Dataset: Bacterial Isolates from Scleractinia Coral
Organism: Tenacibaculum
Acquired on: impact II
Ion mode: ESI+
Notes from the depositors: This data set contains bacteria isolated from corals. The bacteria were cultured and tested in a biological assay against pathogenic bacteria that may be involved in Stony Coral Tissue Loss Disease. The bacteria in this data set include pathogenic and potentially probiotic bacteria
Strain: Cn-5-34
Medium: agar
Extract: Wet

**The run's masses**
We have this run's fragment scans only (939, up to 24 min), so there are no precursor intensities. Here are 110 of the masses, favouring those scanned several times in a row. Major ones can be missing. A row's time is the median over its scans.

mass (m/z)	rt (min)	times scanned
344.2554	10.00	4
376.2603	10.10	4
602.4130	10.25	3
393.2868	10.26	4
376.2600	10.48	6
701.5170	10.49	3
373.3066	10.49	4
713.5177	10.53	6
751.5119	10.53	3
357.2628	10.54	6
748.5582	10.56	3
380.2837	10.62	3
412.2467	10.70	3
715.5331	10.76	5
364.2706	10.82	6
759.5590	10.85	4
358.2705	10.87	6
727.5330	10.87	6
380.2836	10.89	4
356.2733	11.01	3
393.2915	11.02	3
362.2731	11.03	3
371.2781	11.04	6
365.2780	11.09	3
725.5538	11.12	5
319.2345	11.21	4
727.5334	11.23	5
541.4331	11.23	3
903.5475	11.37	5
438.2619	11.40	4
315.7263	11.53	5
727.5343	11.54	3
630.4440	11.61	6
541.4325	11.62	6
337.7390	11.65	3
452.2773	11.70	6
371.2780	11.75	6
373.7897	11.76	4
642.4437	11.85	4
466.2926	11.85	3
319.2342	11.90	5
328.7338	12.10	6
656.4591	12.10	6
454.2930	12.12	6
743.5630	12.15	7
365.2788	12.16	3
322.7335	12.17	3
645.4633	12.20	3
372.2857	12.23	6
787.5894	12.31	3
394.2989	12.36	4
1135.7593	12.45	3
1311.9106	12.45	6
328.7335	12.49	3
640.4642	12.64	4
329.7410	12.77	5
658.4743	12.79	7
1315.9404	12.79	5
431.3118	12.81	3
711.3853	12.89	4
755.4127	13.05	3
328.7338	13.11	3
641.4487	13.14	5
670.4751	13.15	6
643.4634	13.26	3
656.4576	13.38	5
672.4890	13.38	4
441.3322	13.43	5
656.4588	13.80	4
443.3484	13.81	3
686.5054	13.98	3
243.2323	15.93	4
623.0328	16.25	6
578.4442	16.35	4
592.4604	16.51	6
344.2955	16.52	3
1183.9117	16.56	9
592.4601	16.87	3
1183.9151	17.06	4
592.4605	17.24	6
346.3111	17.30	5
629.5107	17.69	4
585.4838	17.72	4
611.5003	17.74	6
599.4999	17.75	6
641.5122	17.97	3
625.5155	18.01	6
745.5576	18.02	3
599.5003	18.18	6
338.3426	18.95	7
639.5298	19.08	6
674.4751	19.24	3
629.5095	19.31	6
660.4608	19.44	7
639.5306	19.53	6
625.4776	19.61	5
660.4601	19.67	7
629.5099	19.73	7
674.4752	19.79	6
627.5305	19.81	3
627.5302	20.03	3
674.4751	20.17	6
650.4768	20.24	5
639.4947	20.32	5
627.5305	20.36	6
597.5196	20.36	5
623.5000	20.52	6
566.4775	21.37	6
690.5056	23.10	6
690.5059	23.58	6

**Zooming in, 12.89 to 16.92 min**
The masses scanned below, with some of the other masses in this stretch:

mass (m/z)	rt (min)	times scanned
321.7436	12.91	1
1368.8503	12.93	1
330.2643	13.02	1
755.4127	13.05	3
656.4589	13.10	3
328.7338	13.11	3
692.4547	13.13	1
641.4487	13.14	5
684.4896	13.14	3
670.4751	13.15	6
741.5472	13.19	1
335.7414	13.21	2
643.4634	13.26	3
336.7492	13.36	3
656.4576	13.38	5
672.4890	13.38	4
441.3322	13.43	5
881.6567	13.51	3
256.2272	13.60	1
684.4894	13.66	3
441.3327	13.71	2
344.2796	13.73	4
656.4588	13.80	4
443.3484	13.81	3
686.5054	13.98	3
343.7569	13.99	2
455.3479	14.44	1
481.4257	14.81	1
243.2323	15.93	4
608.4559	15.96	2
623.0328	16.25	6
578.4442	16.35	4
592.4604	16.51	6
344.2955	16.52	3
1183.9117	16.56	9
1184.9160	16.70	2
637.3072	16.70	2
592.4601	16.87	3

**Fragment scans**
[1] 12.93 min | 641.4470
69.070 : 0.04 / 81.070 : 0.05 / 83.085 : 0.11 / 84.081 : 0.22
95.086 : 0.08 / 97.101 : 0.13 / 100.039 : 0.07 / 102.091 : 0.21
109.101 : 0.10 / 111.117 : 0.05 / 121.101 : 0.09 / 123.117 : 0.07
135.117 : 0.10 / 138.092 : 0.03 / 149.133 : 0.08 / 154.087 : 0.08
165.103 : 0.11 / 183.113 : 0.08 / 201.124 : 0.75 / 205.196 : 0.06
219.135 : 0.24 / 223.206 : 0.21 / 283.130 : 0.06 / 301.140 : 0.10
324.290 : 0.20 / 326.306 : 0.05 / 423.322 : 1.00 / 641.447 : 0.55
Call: Ion C33H61N4O8+, likely [M+H]+ of C33H60N4O8; structure open. (p = 0.71).
Fragment ions:
- 641.447 = precursor
- 423.322 = C24H43N2O4+
- 326.306 = C20H40NO2+
- 324.290 = C20H38NO2+
- 301.140 = C13H21N2O6+
- 283.130 = C13H19N2O5+
- 223.206 = C15H27O+
- 219.135 = C9H19N2O4+
- 205.196 = C15H25+
- 183.113 = C9H15N2O2+
- 154.087 = C8H12NO2+
- 149.133 = C11H17+
- 135.117 = C10H15+
- 123.117 = C9H15+
- 121.101 = C9H13+
- 111.117 = C8H15+
- 109.101 = C8H13+
- 102.091 = C5H12NO+
- 100.039 = C4H6NO2+
- 97.101 = C7H13+
- 95.086 = C7H11+
- 84.081 = C5H10N+
- 83.085 = C6H11+
- 81.070 = C6H9+
- 69.070 = C5H9+
Candidates for C33H60N4O8 [M+H]+, with the chance of each:
- 12% CC(C)CCCCCCCCCC=CC(=O)N(O)CCCCCNC(=O)CCC(=O)N(O)CCCCCNC(=O)CCC(=O)O (in silico)
- 88% something else

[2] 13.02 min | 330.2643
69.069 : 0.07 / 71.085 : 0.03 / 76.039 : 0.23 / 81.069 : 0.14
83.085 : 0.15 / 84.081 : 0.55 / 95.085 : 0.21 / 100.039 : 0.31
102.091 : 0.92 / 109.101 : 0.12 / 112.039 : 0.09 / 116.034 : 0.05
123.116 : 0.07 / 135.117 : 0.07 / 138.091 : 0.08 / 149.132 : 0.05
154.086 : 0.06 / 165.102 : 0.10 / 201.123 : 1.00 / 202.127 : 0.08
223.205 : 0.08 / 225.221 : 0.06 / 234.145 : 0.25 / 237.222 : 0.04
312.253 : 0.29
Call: Ion C18H36NO4+, likely [M+H]+ of C18H35NO4; structure open. (p = 0.94).
Fragment ions:
- 312.253 = C18H34NO3+
- 237.222 = C16H29O+
- 225.221 = C15H29O+
- 223.205 = C15H27O+
- 154.086 = C8H12NO2+
- 149.132 = C11H17+
- 138.091 = C8H12NO+
- 135.117 = C10H15+
- 123.116 = C9H15+
- 116.034 = C4H6NO3+
- 112.039 = C5H6NO2+
- 109.101 = C8H13+
- 102.091 = C5H12NO+
- 100.039 = C4H6NO2+
- 95.085 = C7H11+
- 84.081 = C5H10N+
- 83.085 = C6H11+
- 81.069 = C6H9+
- 76.039 = C2H6NO2+
- 69.069 = C5H9+

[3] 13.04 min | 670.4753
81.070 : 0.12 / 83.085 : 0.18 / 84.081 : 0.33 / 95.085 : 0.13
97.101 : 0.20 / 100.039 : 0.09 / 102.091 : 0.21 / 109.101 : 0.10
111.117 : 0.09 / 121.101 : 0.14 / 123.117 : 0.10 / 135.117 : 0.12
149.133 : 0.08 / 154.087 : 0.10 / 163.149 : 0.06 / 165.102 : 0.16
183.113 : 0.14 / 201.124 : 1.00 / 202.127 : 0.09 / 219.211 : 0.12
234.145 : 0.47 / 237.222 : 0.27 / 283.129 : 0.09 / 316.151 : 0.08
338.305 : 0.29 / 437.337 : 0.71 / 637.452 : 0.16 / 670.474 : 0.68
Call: Ion C34H64N5O8+, likely [M+H]+ of C34H63N5O8; structure open. (p = 0.94).
Fragment ions:
- 670.474 = precursor
- 437.337 = C25H45N2O4+
- 338.305 = C21H40NO2+
- 316.151 = C13H22N3O6+
- 283.129 = C13H19N2O5+
- 237.222 = C16H29O+
- 234.145 = C9H20N3O4+
- 219.211 = C16H27+
- 183.113 = C9H15N2O2+
- 163.149 = C12H19+
- 154.087 = C8H12NO2+
- 149.133 = C11H17+
- 135.117 = C10H15+
- 123.117 = C9H15+
- 121.101 = C9H13+
- 111.117 = C8H15+
- 109.101 = C8H13+
- 102.091 = C5H12NO+
- 100.039 = C4H6NO2+
- 97.101 = C7H13+
- 95.085 = C7H11+
- 84.081 = C5H10N+
- 83.085 = C6H11+
- 81.070 = C6H9+
Candidates for C34H63N5O8 [M+H]+, with the chance of each:
- 16% CCCCCCCCCCCCCC=CC(=O)N(O)CCCCCNC(=O)CCC(=O)N(O)CCCCCNC(=O)CCC(=O)NO (in silico)
- 3% CC(C)CCCCCCCCCCC=CC(=O)N(O)CCCCCNC(=O)CCC(=O)N(O)CCCCCNC(=O)CCC(=O)NO (in silico)
- 81% something else

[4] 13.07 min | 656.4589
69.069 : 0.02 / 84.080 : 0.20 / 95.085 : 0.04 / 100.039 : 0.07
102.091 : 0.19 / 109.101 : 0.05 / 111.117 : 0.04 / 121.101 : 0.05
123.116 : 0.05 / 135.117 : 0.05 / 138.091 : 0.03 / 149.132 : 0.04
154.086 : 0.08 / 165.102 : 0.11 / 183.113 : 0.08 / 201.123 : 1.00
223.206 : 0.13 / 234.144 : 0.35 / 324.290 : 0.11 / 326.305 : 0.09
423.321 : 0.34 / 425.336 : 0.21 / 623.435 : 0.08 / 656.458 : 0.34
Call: Ion C33H62N5O8+, likely [M+H]+ of C33H61N5O8; structure open. (p = 0.77).
Fragment ions:
- 656.458 = precursor
- 425.336 = C24H45N2O4+
- 423.321 = C24H43N2O4+
- 326.305 = C20H40NO2+
- 324.290 = C20H38NO2+
- 234.144 = C9H20N3O4+
- 223.206 = C15H27O+
- 183.113 = C9H15N2O2+
- 154.086 = C8H12NO2+
- 149.132 = C11H17+
- 135.117 = C10H15+
- 123.116 = C9H15+
- 121.101 = C9H13+
- 111.117 = C8H15+
- 109.101 = C8H13+
- 102.091 = C5H12NO+
- 100.039 = C4H6NO2+
- 95.085 = C7H11+
- 84.080 = C5H10N+
Candidates for C33H61N5O8 [M+H]+, with the chance of each:
- 44% CC(C)CCCCCCCCCC=CC(=O)N(O)CCCCCNC(=O)CCC(=O)N(O)CCCCCNC(=O)CCC(=O)NO
- 56% something else

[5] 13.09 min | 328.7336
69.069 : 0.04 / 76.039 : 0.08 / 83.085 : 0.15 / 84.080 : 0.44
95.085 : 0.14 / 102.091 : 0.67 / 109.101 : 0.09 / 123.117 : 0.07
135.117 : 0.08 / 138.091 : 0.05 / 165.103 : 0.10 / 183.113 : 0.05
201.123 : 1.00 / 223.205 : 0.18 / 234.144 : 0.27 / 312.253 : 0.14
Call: Low-mass fragments fit 123.117 C9H15+, 109.101 C8H13+, 95.085 C7H11+, 84.080 C5H10N+, 83.085 C6H11+, 76.039 C2H6NO2+. Possible markers: 84.080 (lysine or pipecolate immonium).

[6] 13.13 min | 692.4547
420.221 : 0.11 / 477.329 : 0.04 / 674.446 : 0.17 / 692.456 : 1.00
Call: Appears at about the same time as scan 3, and together they fit one molecule, C34H63N5O8, as [M+H]+ there and [M+Na]+ here. That would make the ion C34H63N5NaO8+.
Fragment ions:
- 692.456 = precursor
- 674.446 = C34H61N5NaO7+
- 420.221 = C18H31N5NaO5+

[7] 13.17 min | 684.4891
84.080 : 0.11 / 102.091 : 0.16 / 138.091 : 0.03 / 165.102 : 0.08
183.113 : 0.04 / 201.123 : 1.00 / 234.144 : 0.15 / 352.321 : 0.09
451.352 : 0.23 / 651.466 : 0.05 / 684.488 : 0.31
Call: Ion C35H66N5O8+, likely [M+H]+ of C35H65N5O8; structure open. (p = 0.73).
Fragment ions:
- 684.488 = precursor
- 451.352 = C26H47N2O4+
- 352.321 = C22H42NO2+
- 234.144 = C9H20N3O4+
- 102.091 = C5H12NO+
- 84.080 = C5H10N+

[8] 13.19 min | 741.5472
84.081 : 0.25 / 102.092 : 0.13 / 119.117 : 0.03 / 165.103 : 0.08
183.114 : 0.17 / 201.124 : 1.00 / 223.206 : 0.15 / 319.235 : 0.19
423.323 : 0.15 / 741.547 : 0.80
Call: Best ion formula, uncertain: C41H74N4NaO6+. This ion alone may not settle the call. (p = 0.61).
Fragment ions:
- 741.547 = precursor
- 223.206 = C15H27O+
- 102.092 = C5H12NO+
- 84.081 = C5H10N+

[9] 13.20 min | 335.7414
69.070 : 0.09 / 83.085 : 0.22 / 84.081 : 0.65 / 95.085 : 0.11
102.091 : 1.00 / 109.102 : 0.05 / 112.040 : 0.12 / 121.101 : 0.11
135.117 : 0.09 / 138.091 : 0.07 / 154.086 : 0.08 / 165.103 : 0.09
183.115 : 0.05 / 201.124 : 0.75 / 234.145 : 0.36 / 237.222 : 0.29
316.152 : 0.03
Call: Low-mass fragments fit 135.117 C10H15+, 121.101 C9H13+, 112.040 C5H6NO2+, 109.102 C8H13+, 95.085 C7H11+, 84.081 C5H10N+, 83.085 C6H11+, 69.070 C5H9+. Possible markers: 84.081 (lysine or pipecolate immonium).

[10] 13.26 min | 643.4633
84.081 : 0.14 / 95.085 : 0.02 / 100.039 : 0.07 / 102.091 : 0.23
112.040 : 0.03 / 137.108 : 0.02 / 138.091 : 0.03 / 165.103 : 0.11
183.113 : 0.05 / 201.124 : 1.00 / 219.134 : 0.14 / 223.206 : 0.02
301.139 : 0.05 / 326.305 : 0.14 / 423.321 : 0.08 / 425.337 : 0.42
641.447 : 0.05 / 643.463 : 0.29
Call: Ion C33H63N4O8+, likely [M+H]+ of C33H62N4O8; structure open. (p = 0.86). Likely class: Fatty Acyls.
Fragment ions:
- 643.463 = precursor
- 425.337 = C24H45N2O4+
- 423.321 = C24H43N2O4+
- 326.305 = C20H40NO2+
- 301.139 = C13H21N2O6+
- 219.134 = C9H19N2O4+
- 183.113 = C9H15N2O2+
- 102.091 = C5H12NO+
- 100.039 = C4H6NO2+
- 84.081 = C5H10N+
Candidates for C33H62N4O8 [M+H]+, with the chance of each:
- 16% CC(C)CCCCCCCCCCCC(=O)N(O)CCCCCNC(=O)CCC(=O)N(O)CCCCCNC(=O)CCC(=O)O (in silico)
- 84% something else

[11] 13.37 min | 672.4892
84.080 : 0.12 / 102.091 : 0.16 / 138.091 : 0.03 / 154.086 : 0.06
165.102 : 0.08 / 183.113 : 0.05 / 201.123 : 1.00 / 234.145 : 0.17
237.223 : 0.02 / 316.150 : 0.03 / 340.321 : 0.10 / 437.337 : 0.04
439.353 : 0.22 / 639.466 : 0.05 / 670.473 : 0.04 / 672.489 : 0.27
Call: Best ion formula, uncertain: C34H66N5O8+. (p = 0.83).
Fragment ions:
- 672.489 = precursor
- 439.353 = C25H47N2O4+
- 437.337 = C25H45N2O4+
- 340.321 = C21H42NO2+
- 234.145 = C9H20N3O4+
- 183.113 = C9H15N2O2+
- 154.086 = C8H12NO2+
- 102.091 = C5H12NO+
- 84.080 = C5H10N+

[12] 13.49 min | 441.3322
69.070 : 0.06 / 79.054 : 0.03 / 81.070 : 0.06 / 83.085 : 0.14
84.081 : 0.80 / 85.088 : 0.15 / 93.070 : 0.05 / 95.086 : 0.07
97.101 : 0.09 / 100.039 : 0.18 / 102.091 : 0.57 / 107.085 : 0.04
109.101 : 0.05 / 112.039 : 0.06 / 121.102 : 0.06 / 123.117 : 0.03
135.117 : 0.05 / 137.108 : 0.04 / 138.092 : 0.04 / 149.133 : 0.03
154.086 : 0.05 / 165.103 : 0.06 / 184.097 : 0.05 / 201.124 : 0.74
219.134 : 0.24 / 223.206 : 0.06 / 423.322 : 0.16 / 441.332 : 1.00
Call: Level 4: C24H45N2O5+.
Fragment ions:
- 441.332 = precursor
- 423.322 = C24H43N2O4+
- 223.206 = C15H27O+
- 219.134 = C9H19N2O4+
- 184.097 = C9H14NO3+
- 154.086 = C8H12NO2+
- 149.133 = C11H17+
- 138.092 = C8H12NO+
- 137.108 = C8H13N2+
- 135.117 = C10H15+
- 123.117 = C9H15+
- 121.102 = C9H13+
- 112.039 = C5H6NO2+
- 109.101 = C8H13+
- 107.085 = C8H11+
- 102.091 = C5H12NO+
- 100.039 = C4H6NO2+
- 97.101 = C7H13+
- 95.086 = C7H11+
- 93.070 = C7H9+
- 84.081 = C5H10N+
- 83.085 = C6H11+
- 81.070 = C6H9+
- 69.070 = C5H9+

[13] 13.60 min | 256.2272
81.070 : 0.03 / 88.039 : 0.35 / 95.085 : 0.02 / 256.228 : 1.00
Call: Ion formula C15H30NO2+; adduct and structure open. (p = 0.97).
Fragment ions:
- 256.228 = precursor
- 95.085 = C7H11+
- 88.039 = C3H6NO2+
- 81.070 = C6H9+

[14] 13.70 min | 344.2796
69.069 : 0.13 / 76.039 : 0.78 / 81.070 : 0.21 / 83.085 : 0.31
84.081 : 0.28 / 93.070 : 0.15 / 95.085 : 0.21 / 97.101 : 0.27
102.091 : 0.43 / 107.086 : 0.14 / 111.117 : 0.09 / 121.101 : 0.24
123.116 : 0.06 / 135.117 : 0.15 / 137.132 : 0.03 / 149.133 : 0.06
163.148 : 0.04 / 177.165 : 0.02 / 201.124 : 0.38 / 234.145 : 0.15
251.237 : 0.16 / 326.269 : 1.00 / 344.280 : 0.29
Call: Ion formula C19H38NO4+; adduct and structure open. (p = 0.99). Likely class: Carboxylic acids and derivatives.
Fragment ions:
- 344.280 = precursor
- 326.269 = C19H36NO3+
- 251.237 = C17H31O+
- 149.133 = C11H17+
- 135.117 = C10H15+
- 123.116 = C9H15+
- 121.101 = C9H13+
- 111.117 = C8H15+
- 107.086 = C8H11+
- 102.091 = C5H12NO+
- 97.101 = C7H13+
- 95.085 = C7H11+
- 93.070 = C7H9+
- 84.081 = C5H10N+
- 83.085 = C6H11+
- 81.070 = C6H9+
- 76.039 = C2H6NO2+
- 69.069 = C5H9+

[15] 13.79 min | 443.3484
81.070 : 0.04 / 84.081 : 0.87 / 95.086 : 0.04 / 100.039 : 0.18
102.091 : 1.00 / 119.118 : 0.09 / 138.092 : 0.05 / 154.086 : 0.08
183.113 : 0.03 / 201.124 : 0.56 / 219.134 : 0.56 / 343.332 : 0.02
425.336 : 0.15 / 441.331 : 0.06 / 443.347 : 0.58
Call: Ion C24H47N2O5+, likely [M+H]+ of C24H46N2O5; structure open. (p = 0.72).
Fragment ions:
- 443.347 = precursor
- 425.336 = C24H45N2O4+
- 219.134 = C9H19N2O4+
- 154.086 = C8H12NO2+
- 138.092 = C8H12NO+
- 119.118 = C5H15N2O+
- 102.091 = C5H12NO+
- 100.039 = C4H6NO2+
- 95.086 = C7H11+
- 84.081 = C5H10N+

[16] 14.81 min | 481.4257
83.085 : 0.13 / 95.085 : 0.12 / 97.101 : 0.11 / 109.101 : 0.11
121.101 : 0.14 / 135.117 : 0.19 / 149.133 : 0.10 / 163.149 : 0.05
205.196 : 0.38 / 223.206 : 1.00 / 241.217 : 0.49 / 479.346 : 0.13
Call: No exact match. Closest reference: a known compound, CC(C)=CCCC(C)=CCCC(C)=CCOC(=O)C(C)C1CCC2C3C(O)CC4CC(O)CCC4(C)C3CC(O)C12C ([M+H]+ 585.4514), shifted by -104.0262 (-C7H4O). Ion C30H57O4+, neutral C30H56O4. The formula is firmer than the structure.
Fragment ions:
- 241.217 = C15H29O2+
- 223.206 = C15H27O+
- 205.196 = C15H25+
- 149.133 = C11H17+
- 135.117 = C10H15+
- 121.101 = C9H13+
- 109.101 = C8H13+
- 95.085 = C7H11+

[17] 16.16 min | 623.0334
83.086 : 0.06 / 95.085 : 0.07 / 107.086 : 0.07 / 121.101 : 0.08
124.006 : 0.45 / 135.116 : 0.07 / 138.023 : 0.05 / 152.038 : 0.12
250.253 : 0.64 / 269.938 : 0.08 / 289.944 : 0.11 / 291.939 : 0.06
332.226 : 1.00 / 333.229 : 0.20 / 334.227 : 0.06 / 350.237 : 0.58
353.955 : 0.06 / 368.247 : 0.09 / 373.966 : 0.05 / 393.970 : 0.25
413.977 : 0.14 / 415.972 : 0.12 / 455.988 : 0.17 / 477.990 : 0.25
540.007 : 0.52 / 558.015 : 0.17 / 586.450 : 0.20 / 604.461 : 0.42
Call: Low-mass fragments fit 135.116 C10H15+, 121.101 C9H13+, 107.086 C8H11+, 95.085 C7H11+, 83.086 C6H11+.

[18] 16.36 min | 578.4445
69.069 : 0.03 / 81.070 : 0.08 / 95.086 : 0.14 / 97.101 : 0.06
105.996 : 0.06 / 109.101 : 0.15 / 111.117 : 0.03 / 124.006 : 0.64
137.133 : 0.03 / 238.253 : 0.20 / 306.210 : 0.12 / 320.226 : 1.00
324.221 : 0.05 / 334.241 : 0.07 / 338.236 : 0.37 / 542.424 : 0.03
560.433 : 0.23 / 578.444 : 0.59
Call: Ion C31H64NO6S+, likely [M+H]+ of C31H63NO6S; structure open. (p = 0.97).
Fragment ions:
- 578.444 = precursor
- 560.433 = C31H62NO5S+
- 338.236 = C16H36NO4S+
- 334.241 = C17H36NO3S+
- 324.221 = C15H34NO4S+
- 320.226 = C16H34NO3S+
- 306.210 = C15H32NO3S+
- 238.253 = C16H32N+
- 124.006 = C2H6NO3S+
- 109.101 = C8H13+
- 105.996 = C2H4NO2S+
- 97.101 = C7H13+
- 95.086 = C7H11+
- 81.070 = C6H9+
Candidates for C31H63NO6S [M+H]+, with the chance of each:
- 12% CCCCCCCCCCCCCC(O)C(=O)NC(CS(=O)(=O)O)C(O)CCCCCCCCCCCCC
- 8% CC(C)CCCCCCCCCCC(O)C(=O)NC(CS(=O)(=O)O)C(O)CCCCCCCCCCC(C)C (in silico)
- 80% something else

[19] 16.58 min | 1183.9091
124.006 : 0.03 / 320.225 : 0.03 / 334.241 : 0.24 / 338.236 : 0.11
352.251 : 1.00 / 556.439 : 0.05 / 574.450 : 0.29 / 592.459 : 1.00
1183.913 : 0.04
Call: Best ion formula, uncertain: C64H131N2O12S2+. (p = 0.66).
Fragment ions:
- 1183.913 = precursor
- 352.251 = C17H38NO4S+
- 338.236 = C16H36NO4S+
- 334.241 = C17H36NO3S+

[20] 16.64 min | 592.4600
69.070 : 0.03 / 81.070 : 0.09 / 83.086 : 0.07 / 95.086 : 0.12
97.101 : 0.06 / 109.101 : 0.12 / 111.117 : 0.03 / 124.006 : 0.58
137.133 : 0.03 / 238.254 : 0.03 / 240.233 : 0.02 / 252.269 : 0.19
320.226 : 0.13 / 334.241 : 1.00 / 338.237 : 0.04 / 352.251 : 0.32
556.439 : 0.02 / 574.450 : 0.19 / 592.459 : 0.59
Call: Ion formula C32H66NO6S+; adduct and structure open. (p = 0.96).
Fragment ions:
- 592.459 = precursor
- 574.450 = C32H64NO5S+
- 352.251 = C17H38NO4S+
- 338.237 = C16H36NO4S+
- 334.241 = C17H36NO3S+
- 320.226 = C16H34NO3S+
- 252.269 = C17H34N+
- 124.006 = C2H6NO3S+
- 109.101 = C8H13+
- 97.101 = C7H13+
- 95.086 = C7H11+
- 83.086 = C6H11+
- 81.070 = C6H9+

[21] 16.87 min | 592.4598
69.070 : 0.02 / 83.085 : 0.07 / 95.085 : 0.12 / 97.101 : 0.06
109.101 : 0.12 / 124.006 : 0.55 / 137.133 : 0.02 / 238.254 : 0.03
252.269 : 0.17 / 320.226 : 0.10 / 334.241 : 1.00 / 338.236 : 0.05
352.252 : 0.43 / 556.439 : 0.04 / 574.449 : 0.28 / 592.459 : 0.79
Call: Ion formula C32H66NO6S+; adduct and structure open. (p = 0.96).
Fragment ions:
- 592.459 = precursor
- 574.449 = C32H64NO5S+
- 352.252 = C17H38NO4S+
- 338.236 = C16H36NO4S+
- 334.241 = C17H36NO3S+
- 320.226 = C16H34NO3S+
- 252.269 = C17H34N+
- 124.006 = C2H6NO3S+
- 109.101 = C8H13+
- 97.101 = C7H13+
- 95.085 = C7H11+
- 83.085 = C6H11+

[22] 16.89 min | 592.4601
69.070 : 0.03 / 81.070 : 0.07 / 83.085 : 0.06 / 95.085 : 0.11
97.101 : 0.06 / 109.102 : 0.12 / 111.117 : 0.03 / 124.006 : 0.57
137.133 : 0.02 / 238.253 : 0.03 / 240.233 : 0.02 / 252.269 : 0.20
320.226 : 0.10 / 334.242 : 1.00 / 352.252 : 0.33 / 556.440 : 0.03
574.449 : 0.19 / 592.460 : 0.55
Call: Ion formula C32H66NO6S+; adduct and structure open. (p = 0.96).
Fragment ions:
- 592.460 = precursor
- 574.449 = C32H64NO5S+
- 352.252 = C17H38NO4S+
- 334.242 = C17H36NO3S+
- 320.226 = C16H34NO3S+
- 252.269 = C17H34N+
- 124.006 = C2H6NO3S+
- 109.102 = C8H13+
- 97.101 = C7H13+
- 95.085 = C7H11+
- 83.085 = C6H11+
- 81.070 = C6H9+

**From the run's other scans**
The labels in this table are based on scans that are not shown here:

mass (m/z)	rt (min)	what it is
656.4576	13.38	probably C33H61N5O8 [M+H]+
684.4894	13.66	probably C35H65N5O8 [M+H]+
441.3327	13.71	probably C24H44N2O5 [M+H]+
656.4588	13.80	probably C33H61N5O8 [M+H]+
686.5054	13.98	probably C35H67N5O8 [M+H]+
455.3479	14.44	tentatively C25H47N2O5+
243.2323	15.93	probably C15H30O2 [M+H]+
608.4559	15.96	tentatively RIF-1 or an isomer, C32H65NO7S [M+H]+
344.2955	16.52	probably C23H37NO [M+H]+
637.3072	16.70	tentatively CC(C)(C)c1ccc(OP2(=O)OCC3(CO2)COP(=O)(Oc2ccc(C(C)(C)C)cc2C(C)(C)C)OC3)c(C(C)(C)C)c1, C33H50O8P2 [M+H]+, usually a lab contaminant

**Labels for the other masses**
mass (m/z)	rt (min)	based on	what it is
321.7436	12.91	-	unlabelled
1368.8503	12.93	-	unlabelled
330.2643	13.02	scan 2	probably C18H35NO4 [M+H]+
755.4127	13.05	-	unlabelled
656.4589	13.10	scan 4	probably C33H61N5O8 [M+H]+
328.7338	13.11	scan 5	unlabelled
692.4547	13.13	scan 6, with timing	probably [M+Na]+ of the molecule that gives 670.4751 (C34H63N5O8)
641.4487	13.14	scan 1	probably C33H60N4O8 [M+H]+
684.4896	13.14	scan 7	probably C35H65N5O8 [M+H]+
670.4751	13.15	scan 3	probably C34H63N5O8 [M+H]+
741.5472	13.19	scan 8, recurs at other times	tentatively C41H74N4NaO6+ (perhaps background, or a peak's tail)
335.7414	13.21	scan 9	unlabelled
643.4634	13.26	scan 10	probably C33H62N4O8 [M+H]+
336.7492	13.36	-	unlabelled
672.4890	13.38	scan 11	tentatively C34H66N5O8+
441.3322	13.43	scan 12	C24H45N2O5+
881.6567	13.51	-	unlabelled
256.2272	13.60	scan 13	C15H30NO2+
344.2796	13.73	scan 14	C19H38NO4+
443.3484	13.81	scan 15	probably C24H46N2O5 [M+H]+
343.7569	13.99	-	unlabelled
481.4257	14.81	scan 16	probably C30H56O4 [M+H]+
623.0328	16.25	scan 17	unlabelled
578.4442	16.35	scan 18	probably C31H63NO6S [M+H]+
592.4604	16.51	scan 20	C32H66NO6S+
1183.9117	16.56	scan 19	tentatively C64H131N2O12S2+
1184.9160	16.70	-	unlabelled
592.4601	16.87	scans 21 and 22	C32H66NO6S+

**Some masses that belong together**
- At 13.15 min, 2 masses probably come from one molecule, C34H63N5O8: 670.4751 [M+H]+ and 692.4547 [M+Na]+.